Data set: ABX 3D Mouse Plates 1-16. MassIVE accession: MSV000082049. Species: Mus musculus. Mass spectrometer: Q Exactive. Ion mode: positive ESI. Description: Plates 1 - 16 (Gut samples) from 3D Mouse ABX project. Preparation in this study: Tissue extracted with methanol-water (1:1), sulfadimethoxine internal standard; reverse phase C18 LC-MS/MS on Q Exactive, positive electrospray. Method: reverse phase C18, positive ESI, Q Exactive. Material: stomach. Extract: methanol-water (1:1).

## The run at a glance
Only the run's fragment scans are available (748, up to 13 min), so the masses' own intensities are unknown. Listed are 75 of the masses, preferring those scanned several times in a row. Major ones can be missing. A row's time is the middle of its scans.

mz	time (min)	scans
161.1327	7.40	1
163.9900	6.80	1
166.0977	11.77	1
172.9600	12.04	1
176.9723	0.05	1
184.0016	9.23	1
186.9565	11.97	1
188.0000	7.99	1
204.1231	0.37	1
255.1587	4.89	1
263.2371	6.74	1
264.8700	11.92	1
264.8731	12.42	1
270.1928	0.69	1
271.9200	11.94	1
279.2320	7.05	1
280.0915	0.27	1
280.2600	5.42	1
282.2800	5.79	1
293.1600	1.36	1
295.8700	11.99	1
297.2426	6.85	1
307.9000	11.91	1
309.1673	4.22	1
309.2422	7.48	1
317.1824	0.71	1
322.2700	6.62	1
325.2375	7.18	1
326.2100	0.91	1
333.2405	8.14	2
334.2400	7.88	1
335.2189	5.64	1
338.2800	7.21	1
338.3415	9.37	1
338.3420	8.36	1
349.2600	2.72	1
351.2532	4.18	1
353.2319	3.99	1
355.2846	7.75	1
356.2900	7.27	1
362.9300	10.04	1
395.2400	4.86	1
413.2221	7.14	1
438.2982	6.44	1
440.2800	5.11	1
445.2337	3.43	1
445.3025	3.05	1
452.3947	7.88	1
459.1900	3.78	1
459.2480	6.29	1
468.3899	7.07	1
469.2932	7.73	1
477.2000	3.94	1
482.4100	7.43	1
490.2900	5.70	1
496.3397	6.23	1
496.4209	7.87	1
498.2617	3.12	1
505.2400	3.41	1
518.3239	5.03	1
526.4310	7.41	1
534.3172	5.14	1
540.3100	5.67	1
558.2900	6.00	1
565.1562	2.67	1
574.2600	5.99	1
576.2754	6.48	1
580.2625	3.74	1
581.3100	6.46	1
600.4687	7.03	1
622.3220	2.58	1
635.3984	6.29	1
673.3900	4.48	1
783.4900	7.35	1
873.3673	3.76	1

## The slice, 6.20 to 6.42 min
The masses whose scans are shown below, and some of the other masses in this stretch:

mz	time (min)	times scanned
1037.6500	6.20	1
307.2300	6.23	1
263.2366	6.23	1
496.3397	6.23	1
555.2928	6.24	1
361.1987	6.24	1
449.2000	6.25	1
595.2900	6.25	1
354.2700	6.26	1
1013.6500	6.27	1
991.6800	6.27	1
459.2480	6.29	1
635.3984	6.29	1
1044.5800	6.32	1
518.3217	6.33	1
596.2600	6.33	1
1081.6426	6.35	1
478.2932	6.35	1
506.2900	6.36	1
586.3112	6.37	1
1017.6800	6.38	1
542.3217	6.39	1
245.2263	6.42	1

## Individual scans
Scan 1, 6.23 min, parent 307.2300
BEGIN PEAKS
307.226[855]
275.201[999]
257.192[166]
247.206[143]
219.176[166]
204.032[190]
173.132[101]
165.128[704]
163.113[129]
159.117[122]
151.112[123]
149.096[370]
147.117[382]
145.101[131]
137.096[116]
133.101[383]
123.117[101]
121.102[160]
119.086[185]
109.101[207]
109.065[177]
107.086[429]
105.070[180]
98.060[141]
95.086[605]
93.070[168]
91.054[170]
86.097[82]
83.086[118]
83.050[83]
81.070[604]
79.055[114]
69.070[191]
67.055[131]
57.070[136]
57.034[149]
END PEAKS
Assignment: Low-mass fragments fit 107.086 C8H11+, 105.070 C8H9+, 98.060 C5H8NO+, 95.086 C7H11+, 93.070 C7H9+, 91.054 C7H7+, 86.097 C5H12N+, 83.086 C6H11+, 83.050 C5H7O+, 81.070 C6H9+, 79.055 C6H7+, 69.070 C5H9+, 67.055 C5H7+, 57.070 C4H9+, 57.034 C3H5O+. Often a marker: 91.054 (benzyl or tropylium); isomers are possible. No formula scored well. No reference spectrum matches.

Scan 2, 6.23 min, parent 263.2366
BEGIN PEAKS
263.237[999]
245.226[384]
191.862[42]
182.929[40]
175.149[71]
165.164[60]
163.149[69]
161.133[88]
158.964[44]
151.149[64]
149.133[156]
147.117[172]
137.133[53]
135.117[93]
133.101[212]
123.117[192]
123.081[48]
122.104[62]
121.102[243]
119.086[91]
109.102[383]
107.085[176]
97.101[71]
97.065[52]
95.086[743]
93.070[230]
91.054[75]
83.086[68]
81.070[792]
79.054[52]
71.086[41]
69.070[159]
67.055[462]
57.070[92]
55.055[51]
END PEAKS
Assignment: Ion formula C18H31O+; adduct and structure open. Class: Fatty Acyls.
Fragment ions: m/z 263.237 C18H31O+ precursor; m/z 245.226 C18H29+; m/z 175.149 C13H19+; m/z 165.164 C12H21+; m/z 163.149 C12H19+; m/z 161.133 C12H17+; m/z 151.149 C11H19+; m/z 149.133 C11H17+; m/z 147.117 C11H15+; m/z 137.133 C10H17+; m/z 135.117 C10H15+; m/z 133.101 C10H13+; m/z 123.117 C9H15+; m/z 123.081 C8H11O+; m/z 121.102 C9H13+; m/z 119.086 C9H11+; m/z 109.102 C8H13+; m/z 107.085 C8H11+; m/z 97.101 C7H13+; m/z 97.065 C6H9O+; m/z 95.086 C7H11+; m/z 93.070 C7H9+; m/z 91.054 C7H7+; m/z 83.086 C6H11+; m/z 81.070 C6H9+; m/z 79.054 C6H7+; m/z 71.086 C5H11+; m/z 69.070 C5H9+; m/z 67.055 C5H7+; m/z 57.070 C4H9+; m/z 55.055 C4H7+

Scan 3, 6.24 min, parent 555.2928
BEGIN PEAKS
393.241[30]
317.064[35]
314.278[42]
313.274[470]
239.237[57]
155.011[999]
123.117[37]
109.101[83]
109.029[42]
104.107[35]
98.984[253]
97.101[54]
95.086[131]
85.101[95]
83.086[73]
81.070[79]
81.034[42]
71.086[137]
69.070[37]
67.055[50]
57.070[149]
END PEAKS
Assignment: Likely the lipid LPI 16:0 (C25H49O12P, [M+H-H2O]+).
Fragment ions: m/z 313.274 C19H37O3+; m/z 239.237 C16H31O+; m/z 155.011 C3H8O5P+; m/z 109.101 C8H13+; m/z 109.029 C6H5O2+; m/z 98.984 H4O4P+; m/z 97.101 C7H13+; m/z 95.086 C7H11+; m/z 85.101 C6H13+; m/z 83.086 C6H11+; m/z 81.070 C6H9+; m/z 81.034 C5H5O+; m/z 71.086 C5H11+; m/z 67.055 C5H7+; m/z 57.070 C4H9+

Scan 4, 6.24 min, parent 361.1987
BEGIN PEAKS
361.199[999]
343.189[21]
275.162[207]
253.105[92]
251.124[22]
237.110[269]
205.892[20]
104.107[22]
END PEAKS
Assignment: Best ion formula, uncertain: C19H30NaO5+.
Fragment ions: m/z 361.199 C19H30NaO5+ precursor; m/z 343.189 C19H28NaO4+; m/z 275.162 C15H24NaO3+; m/z 253.105 C11H18NaO5+; m/z 237.110 C11H18NaO4+

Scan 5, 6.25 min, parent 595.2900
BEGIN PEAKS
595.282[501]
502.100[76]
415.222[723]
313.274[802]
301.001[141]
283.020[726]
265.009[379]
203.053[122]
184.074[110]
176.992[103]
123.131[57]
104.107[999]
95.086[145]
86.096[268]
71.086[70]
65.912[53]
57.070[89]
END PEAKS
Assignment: Low-mass fragments fit 104.107 C5H14NO+, 95.086 C7H11+, 86.096 C5H12N+, 71.086 C5H11+, 57.070 C4H9+. Often a marker: 104.107 (choline); isomers are possible. No formula scored well. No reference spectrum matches.

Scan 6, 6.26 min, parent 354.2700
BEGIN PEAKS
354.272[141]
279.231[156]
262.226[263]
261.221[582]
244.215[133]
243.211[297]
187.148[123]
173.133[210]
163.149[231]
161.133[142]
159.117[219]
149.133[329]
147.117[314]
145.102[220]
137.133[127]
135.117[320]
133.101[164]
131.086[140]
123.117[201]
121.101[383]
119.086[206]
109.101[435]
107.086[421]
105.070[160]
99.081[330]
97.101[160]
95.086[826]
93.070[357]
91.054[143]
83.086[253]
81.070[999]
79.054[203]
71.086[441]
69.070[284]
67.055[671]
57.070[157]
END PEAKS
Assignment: Low-mass fragments fit 149.133 C11H17+, 147.117 C11H15+, 145.102 C11H13+, 137.133 C10H17+, 135.117 C10H15+, 133.101 C10H13+, 131.086 C10H11+, 123.117 C9H15+, 121.101 C9H13+, 119.086 C9H11+, 109.101 C8H13+, 107.086 C8H11+, 105.070 C8H9+, 97.101 C7H13+, 95.086 C7H11+, 93.070 C7H9+, 91.054 C7H7+, 83.086 C6H11+, 81.070 C6H9+, 79.054 C6H7+, 71.086 C5H11+, 69.070 C5H9+, 67.055 C5H7+, 57.070 C4H9+. No formula scored well. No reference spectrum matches.

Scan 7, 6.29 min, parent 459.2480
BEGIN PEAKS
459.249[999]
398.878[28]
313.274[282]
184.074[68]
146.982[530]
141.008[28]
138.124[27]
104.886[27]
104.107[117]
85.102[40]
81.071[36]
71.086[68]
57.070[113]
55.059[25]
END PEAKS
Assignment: Best ion formula, uncertain: C21H41NaO7P+. Class: Glycerophospholipids.
Candidates for C21H41O7P [M+Na]+, with the chance of each: CCCCCCCCCCCCCCCC(=O)OCC(O)COP1(=O)OCCO1 (in silico) (0.12); other (0.88)
Fragment ions: m/z 459.249 C21H41NaO7P+ precursor; m/z 313.274 C19H37O3+; m/z 146.982 C2H5NaO4P+; m/z 85.102 C6H13+; m/z 81.071 C6H9+; m/z 71.086 C5H11+; m/z 57.070 C4H9+

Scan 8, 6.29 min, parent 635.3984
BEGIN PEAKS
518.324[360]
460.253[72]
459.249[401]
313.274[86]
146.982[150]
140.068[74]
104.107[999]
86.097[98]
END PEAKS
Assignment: Best ion formula, uncertain: C30H60NaO12+. This ion alone may not settle the call. Much of the strong signal is not assigned to this ion.

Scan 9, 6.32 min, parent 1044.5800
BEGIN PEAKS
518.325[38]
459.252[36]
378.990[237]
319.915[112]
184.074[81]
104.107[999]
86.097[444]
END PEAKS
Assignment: Low-mass fragments fit 104.107 C5H14NO+, 86.097 C5H12N+. Often a marker: 104.107 (choline); isomers are possible. No formula scored well. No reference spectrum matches.

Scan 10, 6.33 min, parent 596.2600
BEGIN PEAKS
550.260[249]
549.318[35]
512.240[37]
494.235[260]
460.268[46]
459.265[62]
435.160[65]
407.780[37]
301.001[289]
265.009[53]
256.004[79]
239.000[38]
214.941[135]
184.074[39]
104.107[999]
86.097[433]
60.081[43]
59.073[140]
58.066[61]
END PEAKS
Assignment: Low-mass fragments fit 104.107 C5H14NO+, 86.097 C5H12N+, 58.066 C3H8N+. Often a marker: 104.107 (choline); isomers are possible. No formula scored well. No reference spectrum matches.

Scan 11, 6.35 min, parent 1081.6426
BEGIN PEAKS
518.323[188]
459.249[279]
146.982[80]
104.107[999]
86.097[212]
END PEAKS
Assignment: Low-mass fragments fit 104.107 C5H14NO+, 86.097 C5H12N+. Often a marker: 104.107 (choline), 86.097 (leucine or isoleucine immonium); isomers are possible. No formula scored well. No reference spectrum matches.

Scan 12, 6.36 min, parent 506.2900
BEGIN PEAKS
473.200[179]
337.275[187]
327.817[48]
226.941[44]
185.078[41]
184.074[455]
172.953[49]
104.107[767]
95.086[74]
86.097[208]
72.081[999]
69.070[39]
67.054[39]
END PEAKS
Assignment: Formula candidates: C31H40NO5+ 0.69. The first would be C31H39NO5 as [M+H]+. If C31H40NO5+: assigned product ions: 104.107 C5H14NO+, 95.086 C7H11+, 86.097 C5H12N+, 72.081 C4H10N+. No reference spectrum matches.

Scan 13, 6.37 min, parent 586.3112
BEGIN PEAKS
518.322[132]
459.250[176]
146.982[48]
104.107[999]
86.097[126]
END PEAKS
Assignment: Low-mass fragments fit 104.107 C5H14NO+, 86.097 C5H12N+. Often a marker: 104.107 (choline); isomers are possible. No formula scored well. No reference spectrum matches.

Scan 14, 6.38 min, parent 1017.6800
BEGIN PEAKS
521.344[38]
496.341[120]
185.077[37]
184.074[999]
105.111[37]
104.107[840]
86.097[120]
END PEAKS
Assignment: Low-mass fragments fit 104.107 C5H14NO+, 86.097 C5H12N+. Often a marker: 104.107 (choline); isomers are possible. No formula scored well. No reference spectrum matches.

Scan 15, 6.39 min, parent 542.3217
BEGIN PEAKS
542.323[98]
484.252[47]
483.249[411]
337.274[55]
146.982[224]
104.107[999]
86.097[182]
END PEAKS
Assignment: Likely formula C26H50NO7P ([M+Na]+, ion C26H50NNaO7P+). Class: Glycerophospholipids.
Fragment ions: m/z 542.323 C26H50NNaO7P+ precursor; m/z 483.249 C23H41NaO7P+; m/z 337.274 C21H37O3+; m/z 146.982 C2H5NaO4P+; m/z 104.107 C5H14NO+; m/z 86.097 C5H12N+

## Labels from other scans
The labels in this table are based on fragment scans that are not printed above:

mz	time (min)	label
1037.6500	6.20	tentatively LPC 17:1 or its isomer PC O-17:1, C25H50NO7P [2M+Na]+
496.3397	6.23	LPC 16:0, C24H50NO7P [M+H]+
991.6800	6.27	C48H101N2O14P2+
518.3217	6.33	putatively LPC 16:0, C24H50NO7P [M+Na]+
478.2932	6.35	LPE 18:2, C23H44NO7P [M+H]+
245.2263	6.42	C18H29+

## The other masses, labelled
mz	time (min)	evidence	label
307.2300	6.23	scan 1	unknown
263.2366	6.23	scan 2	C18H31O+
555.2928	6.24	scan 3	likely LPI 16:0, C25H49O12P [M+H-H2O]+
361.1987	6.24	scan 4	tentatively C19H30NaO5+
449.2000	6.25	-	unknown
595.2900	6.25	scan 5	unknown
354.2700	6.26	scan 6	unknown
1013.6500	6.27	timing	probably [2M+Na]+ of the molecule that gives 496.3397 (LPC 16:0)
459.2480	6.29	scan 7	tentatively C21H41NaO7P+
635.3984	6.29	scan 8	tentatively C30H60NaO12+ (the spectrum may be mixed)
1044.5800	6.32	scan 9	unknown
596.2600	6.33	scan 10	unknown
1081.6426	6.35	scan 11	unknown
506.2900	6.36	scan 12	unknown
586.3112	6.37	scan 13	unknown
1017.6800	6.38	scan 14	unknown
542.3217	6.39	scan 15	probably C26H50NO7P [M+Na]+

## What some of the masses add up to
- At 6.23 min, 2 masses probably come from one molecule, LPC 16:0 (C24H50NO7P): 496.3397 [M+H]+ and 1013.6500 [2M+Na]+.